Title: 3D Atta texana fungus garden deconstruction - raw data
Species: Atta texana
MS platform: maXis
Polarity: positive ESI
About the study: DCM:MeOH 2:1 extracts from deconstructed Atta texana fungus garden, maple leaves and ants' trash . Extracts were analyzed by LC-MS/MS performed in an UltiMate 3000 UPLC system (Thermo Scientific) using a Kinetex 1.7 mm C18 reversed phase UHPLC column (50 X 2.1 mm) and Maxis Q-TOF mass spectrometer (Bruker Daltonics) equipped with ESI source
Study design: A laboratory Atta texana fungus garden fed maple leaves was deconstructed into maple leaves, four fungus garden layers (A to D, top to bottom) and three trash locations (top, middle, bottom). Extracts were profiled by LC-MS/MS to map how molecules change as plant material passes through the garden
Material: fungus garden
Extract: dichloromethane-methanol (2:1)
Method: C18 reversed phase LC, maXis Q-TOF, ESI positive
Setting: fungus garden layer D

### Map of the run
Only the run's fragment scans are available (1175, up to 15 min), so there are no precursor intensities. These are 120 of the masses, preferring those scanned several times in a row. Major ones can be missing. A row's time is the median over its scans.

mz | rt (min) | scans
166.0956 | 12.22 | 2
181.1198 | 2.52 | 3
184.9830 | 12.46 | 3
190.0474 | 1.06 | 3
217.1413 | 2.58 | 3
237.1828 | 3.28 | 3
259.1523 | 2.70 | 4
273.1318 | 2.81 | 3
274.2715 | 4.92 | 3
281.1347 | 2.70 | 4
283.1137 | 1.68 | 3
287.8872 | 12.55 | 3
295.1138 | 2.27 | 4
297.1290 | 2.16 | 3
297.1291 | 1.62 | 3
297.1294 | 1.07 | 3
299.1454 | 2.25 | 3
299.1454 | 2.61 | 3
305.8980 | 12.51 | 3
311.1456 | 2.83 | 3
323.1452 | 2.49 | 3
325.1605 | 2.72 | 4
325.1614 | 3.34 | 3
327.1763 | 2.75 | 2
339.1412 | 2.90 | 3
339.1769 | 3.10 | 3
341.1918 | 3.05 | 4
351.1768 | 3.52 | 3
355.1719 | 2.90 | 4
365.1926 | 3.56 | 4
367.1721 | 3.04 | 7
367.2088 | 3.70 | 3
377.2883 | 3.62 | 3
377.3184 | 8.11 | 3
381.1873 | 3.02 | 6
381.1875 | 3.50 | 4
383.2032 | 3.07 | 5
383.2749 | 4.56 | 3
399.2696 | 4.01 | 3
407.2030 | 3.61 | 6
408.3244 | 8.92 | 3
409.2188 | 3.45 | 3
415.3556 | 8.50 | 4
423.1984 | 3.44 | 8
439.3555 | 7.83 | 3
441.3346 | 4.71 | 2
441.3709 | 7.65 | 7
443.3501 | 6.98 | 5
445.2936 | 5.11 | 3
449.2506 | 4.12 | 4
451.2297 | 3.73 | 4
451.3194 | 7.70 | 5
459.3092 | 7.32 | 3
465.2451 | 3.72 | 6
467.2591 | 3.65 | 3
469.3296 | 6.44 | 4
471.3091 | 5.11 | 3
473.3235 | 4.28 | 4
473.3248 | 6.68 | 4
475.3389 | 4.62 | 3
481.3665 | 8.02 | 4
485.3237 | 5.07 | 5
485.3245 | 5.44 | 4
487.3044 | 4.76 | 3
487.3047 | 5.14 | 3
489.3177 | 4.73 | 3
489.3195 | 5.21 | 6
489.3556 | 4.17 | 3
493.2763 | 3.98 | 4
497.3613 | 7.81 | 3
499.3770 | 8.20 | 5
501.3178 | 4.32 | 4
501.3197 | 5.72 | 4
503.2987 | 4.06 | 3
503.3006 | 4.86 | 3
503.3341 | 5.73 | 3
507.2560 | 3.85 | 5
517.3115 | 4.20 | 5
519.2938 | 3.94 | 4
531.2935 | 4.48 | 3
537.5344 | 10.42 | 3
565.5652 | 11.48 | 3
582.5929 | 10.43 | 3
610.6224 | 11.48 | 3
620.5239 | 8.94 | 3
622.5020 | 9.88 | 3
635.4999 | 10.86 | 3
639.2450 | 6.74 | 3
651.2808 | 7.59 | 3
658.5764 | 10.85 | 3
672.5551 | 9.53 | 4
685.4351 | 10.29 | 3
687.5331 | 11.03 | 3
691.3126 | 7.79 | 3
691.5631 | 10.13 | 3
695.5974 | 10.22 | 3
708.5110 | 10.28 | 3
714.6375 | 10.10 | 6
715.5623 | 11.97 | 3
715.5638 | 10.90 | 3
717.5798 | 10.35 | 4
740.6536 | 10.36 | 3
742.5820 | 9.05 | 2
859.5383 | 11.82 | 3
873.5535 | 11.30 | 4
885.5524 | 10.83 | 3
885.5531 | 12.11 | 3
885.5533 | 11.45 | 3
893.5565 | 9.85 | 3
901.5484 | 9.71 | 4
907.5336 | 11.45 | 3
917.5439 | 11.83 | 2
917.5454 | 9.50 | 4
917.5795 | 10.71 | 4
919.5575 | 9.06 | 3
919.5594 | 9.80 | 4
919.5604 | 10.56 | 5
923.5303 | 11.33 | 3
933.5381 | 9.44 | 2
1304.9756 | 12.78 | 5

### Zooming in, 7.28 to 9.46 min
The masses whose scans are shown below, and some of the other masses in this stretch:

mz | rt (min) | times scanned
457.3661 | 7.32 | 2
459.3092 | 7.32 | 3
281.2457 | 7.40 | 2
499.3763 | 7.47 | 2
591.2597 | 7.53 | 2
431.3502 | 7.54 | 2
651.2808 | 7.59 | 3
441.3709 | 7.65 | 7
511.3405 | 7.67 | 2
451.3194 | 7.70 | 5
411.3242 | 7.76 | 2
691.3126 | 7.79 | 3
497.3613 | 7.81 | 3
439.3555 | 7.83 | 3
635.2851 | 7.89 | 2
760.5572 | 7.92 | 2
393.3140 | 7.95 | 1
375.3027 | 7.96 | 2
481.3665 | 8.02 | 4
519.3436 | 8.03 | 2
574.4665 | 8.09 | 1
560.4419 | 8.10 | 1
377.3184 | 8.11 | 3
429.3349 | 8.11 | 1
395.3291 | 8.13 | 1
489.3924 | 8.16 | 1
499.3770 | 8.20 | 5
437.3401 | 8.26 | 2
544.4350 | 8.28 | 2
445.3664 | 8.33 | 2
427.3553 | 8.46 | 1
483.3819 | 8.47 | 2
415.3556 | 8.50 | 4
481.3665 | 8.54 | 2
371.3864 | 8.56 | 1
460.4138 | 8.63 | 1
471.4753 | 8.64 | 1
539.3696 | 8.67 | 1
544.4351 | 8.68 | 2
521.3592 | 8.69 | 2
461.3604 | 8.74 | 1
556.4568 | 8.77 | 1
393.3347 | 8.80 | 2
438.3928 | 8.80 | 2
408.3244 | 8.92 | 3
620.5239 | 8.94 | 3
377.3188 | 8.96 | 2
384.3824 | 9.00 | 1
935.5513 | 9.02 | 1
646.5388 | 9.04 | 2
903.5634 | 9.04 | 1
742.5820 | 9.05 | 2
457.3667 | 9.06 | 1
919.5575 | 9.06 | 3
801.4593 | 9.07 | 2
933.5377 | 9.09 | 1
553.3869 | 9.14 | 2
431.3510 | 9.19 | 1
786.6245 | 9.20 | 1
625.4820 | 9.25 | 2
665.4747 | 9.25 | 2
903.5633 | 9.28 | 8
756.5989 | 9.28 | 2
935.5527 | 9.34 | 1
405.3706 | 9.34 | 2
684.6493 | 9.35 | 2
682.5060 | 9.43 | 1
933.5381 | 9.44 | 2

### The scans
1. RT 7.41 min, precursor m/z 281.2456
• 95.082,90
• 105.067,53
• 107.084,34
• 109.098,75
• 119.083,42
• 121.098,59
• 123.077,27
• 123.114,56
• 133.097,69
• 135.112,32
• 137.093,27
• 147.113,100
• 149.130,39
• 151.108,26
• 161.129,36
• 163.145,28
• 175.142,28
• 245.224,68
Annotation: Neutral losses: 2 H2O to 245.224.

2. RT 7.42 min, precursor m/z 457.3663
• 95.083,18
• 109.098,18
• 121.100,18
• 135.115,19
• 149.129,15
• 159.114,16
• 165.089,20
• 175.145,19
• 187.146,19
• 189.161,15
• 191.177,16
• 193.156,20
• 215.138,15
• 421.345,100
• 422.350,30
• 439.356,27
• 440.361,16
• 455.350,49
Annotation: The ion is C30H49O3+. This scan alone may not settle the call. Some main peaks are unassigned, so the spectrum may be mixed.

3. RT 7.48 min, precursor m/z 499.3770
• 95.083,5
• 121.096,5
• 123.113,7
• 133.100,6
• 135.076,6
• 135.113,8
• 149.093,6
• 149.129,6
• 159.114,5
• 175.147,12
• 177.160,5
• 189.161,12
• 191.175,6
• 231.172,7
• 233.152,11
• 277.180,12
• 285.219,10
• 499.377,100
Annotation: The ion is C32H51O4+. This scan alone may not settle the call.

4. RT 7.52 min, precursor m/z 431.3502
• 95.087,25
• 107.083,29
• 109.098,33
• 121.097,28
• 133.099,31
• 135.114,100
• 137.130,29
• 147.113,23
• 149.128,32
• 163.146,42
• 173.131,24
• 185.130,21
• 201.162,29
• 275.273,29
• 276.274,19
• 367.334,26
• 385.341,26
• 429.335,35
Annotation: Best ion formula, uncertain: C28H47O3+. Some main peaks are unassigned, so the spectrum may be mixed.

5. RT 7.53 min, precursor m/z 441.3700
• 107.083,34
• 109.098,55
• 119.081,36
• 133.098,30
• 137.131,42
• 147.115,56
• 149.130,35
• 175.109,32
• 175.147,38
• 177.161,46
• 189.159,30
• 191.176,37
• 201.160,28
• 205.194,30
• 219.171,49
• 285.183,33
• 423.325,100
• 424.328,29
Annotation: Best ion formula, uncertain: C30H49O2+. Some main peaks are unassigned, so the spectrum may be mixed.

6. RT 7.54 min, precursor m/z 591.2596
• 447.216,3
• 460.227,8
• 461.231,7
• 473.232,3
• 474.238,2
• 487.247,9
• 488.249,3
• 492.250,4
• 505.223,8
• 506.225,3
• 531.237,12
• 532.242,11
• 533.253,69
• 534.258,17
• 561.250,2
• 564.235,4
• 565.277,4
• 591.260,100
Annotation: Best ion formula, uncertain: C35H35N4O5+. Another ion of the same compound would help confirm this.
Annotated peaks:
  m/z 460.227 C32H30NO2+ (loss of C3H5N3O3)
  m/z 505.223 C31H29N4O3+ (loss of C4H6O2)
  m/z 531.237 C33H31N4O3+ (loss of C2H4O2)
  m/z 533.253 C33H33N4O3+ (loss of C2H2O2)
  m/z 591.260 C35H35N4O5+ (precursor)

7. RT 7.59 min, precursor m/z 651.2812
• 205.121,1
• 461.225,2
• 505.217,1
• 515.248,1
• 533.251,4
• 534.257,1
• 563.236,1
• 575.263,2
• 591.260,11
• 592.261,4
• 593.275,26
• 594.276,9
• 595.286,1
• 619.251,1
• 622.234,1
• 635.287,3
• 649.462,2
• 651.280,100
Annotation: Best ion formula, uncertain: C37H39N4O7+. This scan alone may not settle the call.
Annotated peaks:
  m/z 575.263 C35H35N4O4+ (loss of C2H4O3)
  m/z 591.260 C35H35N4O5+ (loss of C2H4O2)
  m/z 593.275 C35H37N4O5+ (loss of C2H2O2)
  m/z 651.280 C37H39N4O7+ (precursor)

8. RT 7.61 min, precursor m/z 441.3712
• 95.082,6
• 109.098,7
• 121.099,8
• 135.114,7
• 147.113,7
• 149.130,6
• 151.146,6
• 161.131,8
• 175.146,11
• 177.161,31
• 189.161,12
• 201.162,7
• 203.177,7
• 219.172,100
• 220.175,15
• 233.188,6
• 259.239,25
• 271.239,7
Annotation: The ion is C30H49O2+. This scan alone may not settle the call. Some main peaks are unassigned, so the spectrum may be mixed.

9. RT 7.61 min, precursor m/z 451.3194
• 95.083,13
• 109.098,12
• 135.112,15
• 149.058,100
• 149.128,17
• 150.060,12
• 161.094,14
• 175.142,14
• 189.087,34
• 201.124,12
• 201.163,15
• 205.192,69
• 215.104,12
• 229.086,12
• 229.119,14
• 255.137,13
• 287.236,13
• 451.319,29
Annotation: Best ion formula, uncertain: C30H43O3+. This scan alone may not settle the call. Some main peaks are unassigned, so the spectrum may be mixed.

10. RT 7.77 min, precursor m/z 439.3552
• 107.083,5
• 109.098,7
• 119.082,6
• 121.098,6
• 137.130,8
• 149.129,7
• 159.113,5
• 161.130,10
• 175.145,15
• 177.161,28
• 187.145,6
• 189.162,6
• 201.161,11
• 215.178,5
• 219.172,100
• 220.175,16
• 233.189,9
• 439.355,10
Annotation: Best ion formula, uncertain: C30H47O2+. This scan alone may not settle the call. Some main peaks are unassigned, so the spectrum may be mixed.

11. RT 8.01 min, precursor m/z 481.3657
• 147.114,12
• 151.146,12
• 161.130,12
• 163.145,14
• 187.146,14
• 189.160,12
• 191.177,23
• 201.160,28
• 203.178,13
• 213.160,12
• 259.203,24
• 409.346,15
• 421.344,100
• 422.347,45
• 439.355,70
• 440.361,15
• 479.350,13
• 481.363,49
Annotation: The ion is C32H49O3+. This scan alone may not settle the call.

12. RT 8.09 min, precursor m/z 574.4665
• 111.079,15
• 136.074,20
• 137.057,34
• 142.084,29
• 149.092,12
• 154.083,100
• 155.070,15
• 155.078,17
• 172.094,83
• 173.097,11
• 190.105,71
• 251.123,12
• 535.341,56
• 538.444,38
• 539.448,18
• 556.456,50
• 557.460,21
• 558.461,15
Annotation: Neutral losses: H2O to 556.456, 2 H2O to 538.444. By mass alone: 155.070 C8H11O3+.

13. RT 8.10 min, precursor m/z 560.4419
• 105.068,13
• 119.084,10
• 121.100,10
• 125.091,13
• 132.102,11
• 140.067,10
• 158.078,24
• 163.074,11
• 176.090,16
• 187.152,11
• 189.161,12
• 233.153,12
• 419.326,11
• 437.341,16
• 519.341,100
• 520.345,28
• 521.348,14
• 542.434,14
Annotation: By mass alone: 132.102 C6H14NO2+.

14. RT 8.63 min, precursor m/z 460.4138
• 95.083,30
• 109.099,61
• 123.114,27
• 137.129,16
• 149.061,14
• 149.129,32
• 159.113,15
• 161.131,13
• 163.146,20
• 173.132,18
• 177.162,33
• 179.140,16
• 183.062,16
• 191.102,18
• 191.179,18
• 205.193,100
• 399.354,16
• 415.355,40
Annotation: Best ion formula, uncertain: C30H54NO2+. Some main peaks are unassigned, so the spectrum may be mixed.

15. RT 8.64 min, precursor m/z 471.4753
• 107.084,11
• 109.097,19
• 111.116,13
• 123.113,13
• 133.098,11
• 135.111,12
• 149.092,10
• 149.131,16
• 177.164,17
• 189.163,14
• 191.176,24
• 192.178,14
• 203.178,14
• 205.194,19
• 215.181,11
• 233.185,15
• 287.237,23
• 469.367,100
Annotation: By mass alone: 149.092 C5H13N2O3+, 111.116 C8H15+.

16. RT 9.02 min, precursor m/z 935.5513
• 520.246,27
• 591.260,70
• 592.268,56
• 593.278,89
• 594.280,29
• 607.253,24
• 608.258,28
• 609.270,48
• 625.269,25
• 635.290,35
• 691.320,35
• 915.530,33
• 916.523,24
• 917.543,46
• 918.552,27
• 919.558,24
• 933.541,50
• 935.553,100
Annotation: Neutral losses: H2O to 917.543.

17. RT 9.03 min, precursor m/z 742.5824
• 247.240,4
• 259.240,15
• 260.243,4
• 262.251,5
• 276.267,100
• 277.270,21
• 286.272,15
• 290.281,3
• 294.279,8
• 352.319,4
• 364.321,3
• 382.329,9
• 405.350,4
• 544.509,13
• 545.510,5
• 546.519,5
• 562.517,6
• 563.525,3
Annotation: Best ion formula, uncertain: C42H80NO9+. This scan alone may not settle the call.

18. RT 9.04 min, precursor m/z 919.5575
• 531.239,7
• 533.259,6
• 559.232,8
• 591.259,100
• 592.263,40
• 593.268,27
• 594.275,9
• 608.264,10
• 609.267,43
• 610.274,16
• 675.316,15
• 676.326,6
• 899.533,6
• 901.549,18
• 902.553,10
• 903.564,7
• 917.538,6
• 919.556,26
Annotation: Best ion formula, uncertain: C55H75N4O8+.
Annotated peaks:
  m/z 533.259 C26H37N4O8+
  m/z 591.259 C35H35N4O5+
  m/z 608.264 C37H38NO7+
  m/z 675.316 C40H43N4O6+
  m/z 676.326 C42H46NO7+
  m/z 901.549 C55H73N4O7+ (loss of H2O)
  m/z 902.553 C55H74N4O7+•
  m/z 919.556 C55H75N4O8+ (precursor)

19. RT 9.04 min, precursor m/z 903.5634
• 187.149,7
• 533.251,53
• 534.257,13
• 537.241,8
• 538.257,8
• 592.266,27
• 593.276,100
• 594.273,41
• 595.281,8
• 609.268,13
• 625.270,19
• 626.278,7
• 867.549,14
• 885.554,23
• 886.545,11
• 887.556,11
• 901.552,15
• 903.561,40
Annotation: Best ion formula, uncertain: C55H75N4O7+.
Annotated peaks:
  m/z 533.251 C32H37O7+
  m/z 592.266 C35H36N4O5+•
  m/z 593.276 C35H37N4O5+
  m/z 594.273 C36H38N2O6+•
  m/z 609.268 C35H37N4O6+
  m/z 885.554 C55H73N4O6+ (loss of H2O)
  m/z 903.561 C55H75N4O7+ (precursor)

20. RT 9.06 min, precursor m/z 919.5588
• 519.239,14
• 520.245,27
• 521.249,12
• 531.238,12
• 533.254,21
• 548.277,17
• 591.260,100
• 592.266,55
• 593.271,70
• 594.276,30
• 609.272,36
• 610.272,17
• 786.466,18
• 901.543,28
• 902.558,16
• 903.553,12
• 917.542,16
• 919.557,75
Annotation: Likely formula C55H74N4O8 ([M+H]+, ion C55H75N4O8+).
Annotated peaks:
  m/z 591.260 C35H35N4O5+
  m/z 592.266 C32H38N3O8+
  m/z 593.271 C32H39N3O8+•
  m/z 609.272 C35H37N4O6+
  m/z 901.543 C55H73N4O7+ (loss of H2O)
  m/z 902.558 C55H74N4O7+•
  m/z 919.557 C55H75N4O8+ (precursor)

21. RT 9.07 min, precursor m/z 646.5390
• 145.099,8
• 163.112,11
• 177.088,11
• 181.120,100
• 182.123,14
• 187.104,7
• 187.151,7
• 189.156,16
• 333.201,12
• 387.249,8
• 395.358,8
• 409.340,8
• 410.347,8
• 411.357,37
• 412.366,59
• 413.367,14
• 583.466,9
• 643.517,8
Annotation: Best ion formula, uncertain: C40H72NO5+. This scan alone may not settle the call. Some main peaks are unassigned, so the spectrum may be mixed.

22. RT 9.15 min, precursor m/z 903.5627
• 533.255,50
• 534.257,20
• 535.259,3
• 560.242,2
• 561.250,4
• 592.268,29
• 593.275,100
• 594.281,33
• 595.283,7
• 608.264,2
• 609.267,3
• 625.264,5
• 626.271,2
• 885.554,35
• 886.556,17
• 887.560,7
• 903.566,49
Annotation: Best ion formula, uncertain: C55H75N4O7+.
Annotated peaks:
  m/z 592.268 C37H38NO6+
  m/z 593.275 C35H37N4O5+
  m/z 625.264 C35H37N4O7+
  m/z 885.554 C55H73N4O6+ (loss of H2O)
  m/z 903.566 C55H75N4O7+ (precursor)

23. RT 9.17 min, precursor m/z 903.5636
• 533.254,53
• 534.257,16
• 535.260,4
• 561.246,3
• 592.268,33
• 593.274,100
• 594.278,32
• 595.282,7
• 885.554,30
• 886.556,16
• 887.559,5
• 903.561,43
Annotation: Best ion formula, uncertain: C55H75N4O7+.
Annotated peaks:
  m/z 592.268 C37H38NO6+
  m/z 593.274 C35H37N4O5+
  m/z 885.554 C55H73N4O6+ (loss of H2O)
  m/z 886.556 C55H74N4O6+•
  m/z 903.561 C55H75N4O7+ (precursor)

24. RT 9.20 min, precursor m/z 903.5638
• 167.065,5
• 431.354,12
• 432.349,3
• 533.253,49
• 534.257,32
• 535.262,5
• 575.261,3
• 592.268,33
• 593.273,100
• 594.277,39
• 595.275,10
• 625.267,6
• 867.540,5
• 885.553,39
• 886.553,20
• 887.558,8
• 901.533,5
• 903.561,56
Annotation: Best ion formula, uncertain: C55H75N4O7+.
Annotated peaks:
  m/z 431.354 C31H45N+•
  m/z 534.257 C30H36N3O6+
  m/z 592.268 C37H38NO6+
  m/z 593.273 C35H37N4O5+
  m/z 625.267 C35H37N4O7+
  m/z 867.540 C55H71N4O5+ (loss of 2 H2O)
  m/z 885.553 C55H73N4O6+ (loss of H2O)
  m/z 903.561 C55H75N4O7+ (precursor)

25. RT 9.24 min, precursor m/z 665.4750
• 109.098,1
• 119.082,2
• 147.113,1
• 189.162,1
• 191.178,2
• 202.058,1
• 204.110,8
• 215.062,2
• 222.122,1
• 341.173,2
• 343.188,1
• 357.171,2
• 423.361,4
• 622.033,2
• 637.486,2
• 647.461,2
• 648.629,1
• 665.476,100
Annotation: Best ion formula, uncertain: C40H66NaO6+. This scan alone may not settle the call.

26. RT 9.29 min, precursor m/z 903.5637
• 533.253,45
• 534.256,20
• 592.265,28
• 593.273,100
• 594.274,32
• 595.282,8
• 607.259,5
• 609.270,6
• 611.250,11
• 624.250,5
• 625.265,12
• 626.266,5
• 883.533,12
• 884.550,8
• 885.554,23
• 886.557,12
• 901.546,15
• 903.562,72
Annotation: Best ion formula, uncertain: C55H75N4O7+.
Annotated peaks:
  m/z 592.265 C35H36N4O5+•
  m/z 593.273 C35H37N4O5+
  m/z 595.282 C36H39N2O6+
  m/z 609.270 C35H37N4O6+
  m/z 611.250 C34H35N4O7+
  m/z 625.265 C35H37N4O7+
  m/z 885.554 C55H73N4O6+ (loss of H2O)
  m/z 886.557 C55H74N4O6+•
  m/z 903.562 C55H75N4O7+ (precursor)

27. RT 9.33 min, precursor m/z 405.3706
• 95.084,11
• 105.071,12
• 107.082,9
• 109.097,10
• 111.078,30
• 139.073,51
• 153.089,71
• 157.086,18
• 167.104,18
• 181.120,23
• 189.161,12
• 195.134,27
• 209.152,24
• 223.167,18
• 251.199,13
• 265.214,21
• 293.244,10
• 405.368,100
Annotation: No annotation.

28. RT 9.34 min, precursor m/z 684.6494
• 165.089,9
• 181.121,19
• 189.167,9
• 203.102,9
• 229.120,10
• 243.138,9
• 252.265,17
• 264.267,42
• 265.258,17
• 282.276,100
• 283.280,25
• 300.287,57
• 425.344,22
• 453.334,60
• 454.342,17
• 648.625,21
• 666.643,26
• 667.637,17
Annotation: The ion is C42H86NO5+. This scan alone may not settle the call. Some main peaks are unassigned, so the spectrum may be mixed.

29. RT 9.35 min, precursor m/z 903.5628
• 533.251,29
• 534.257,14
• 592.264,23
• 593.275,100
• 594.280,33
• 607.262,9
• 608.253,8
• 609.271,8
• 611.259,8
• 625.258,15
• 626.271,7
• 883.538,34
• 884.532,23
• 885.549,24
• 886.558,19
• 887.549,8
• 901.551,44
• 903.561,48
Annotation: Likely formula C55H74N4O7 ([M+H]+, ion C55H75N4O7+).

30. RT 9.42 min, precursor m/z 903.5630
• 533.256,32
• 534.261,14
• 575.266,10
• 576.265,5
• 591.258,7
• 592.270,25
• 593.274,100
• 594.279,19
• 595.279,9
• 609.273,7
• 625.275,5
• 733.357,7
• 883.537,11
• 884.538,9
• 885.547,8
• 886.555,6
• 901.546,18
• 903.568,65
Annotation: Best ion formula, uncertain: C55H75N4O7+.
Annotated peaks:
  m/z 533.256 C33H33N4O3+
  m/z 575.266 C35H35N4O4+
  m/z 591.258 C35H35N4O5+
  m/z 592.270 C37H38NO6+
  m/z 593.274 C35H37N4O5+
  m/z 609.273 C35H37N4O6+
  m/z 733.357 C43H49N4O7+ (loss of C12H26)
  m/z 903.568 C55H75N4O7+ (precursor)

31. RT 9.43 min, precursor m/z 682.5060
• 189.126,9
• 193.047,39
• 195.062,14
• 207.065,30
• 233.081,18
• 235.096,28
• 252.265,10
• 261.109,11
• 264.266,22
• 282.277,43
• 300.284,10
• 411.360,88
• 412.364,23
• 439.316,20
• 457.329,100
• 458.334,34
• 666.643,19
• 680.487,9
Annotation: Best ion formula, uncertain: C42H68NO6+. This scan alone may not settle the call.
Annotated peaks:
  m/z 207.065 C11H11O4+
  m/z 233.081 C13H13O4+
  m/z 235.096 C13H15O4+
  m/z 411.360 C29H47O+
  m/z 457.329 C29H45O4+

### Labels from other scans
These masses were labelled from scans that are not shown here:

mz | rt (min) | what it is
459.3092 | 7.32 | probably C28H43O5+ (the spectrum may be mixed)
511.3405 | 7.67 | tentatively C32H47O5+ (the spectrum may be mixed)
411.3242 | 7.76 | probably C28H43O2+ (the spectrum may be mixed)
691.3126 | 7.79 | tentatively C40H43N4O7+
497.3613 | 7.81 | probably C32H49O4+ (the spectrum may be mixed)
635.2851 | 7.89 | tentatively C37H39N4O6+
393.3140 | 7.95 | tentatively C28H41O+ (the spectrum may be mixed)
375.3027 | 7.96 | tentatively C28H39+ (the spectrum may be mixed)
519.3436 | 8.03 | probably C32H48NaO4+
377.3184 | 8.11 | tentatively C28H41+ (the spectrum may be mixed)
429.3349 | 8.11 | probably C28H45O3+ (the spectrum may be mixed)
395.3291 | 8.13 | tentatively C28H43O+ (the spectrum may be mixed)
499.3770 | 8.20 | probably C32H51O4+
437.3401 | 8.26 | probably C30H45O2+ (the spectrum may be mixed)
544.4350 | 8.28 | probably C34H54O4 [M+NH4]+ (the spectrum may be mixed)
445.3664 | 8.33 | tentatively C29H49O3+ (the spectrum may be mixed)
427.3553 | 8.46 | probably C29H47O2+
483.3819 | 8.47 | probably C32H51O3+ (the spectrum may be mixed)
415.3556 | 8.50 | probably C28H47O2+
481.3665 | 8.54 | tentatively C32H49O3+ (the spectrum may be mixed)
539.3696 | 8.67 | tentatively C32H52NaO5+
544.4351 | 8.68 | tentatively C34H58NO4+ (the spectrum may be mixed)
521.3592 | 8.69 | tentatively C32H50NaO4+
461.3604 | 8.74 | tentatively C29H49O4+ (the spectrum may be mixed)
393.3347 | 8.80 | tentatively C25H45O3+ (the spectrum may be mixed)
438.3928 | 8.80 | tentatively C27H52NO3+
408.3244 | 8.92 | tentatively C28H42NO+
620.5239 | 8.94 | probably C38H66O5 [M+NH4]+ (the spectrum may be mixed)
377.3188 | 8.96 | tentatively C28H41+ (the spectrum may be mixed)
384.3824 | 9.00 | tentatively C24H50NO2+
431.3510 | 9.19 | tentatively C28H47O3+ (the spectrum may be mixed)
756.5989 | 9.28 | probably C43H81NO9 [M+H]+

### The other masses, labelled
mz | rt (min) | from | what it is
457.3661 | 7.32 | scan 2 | probably C30H49O3+ (the spectrum may be mixed)
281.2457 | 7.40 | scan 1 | unknown
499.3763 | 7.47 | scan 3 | probably C32H51O4+
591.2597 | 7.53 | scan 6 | tentatively C35H35N4O5+
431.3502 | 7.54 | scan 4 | tentatively C28H47O3+ (the spectrum may be mixed)
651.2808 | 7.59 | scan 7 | tentatively C37H39N4O7+
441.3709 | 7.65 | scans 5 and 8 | tentatively C30H49O2+ (the spectrum may be mixed)
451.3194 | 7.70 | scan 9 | tentatively C30H43O3+ (the spectrum may be mixed)
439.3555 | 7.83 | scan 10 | tentatively C30H47O2+ (the spectrum may be mixed)
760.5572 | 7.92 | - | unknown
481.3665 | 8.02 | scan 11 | probably C32H49O3+
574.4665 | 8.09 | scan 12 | unknown
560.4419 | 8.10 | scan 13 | unknown
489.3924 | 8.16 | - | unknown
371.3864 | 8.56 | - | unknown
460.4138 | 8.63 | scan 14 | tentatively C30H54NO2+ (the spectrum may be mixed)
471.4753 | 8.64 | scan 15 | unknown
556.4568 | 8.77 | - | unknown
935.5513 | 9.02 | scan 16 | unknown
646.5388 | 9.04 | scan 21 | tentatively C40H72NO5+ (the spectrum may be mixed)
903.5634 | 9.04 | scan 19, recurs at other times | tentatively C55H75N4O7+ (perhaps background, or a peak's tail)
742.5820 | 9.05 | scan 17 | tentatively C42H80NO9+
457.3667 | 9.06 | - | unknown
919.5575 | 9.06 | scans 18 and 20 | probably C55H74N4O8 [M+H]+
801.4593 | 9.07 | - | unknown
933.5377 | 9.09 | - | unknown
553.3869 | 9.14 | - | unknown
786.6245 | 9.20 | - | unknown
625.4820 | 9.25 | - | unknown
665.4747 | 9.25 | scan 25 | tentatively C40H66NaO6+
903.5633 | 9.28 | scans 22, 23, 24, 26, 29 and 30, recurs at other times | probably C55H74N4O7 [M+H]+ (perhaps background, or a peak's tail)
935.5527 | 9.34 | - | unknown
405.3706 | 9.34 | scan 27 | unknown
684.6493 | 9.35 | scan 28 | probably C42H86NO5+ (the spectrum may be mixed)
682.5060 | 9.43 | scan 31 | tentatively C42H68NO6+
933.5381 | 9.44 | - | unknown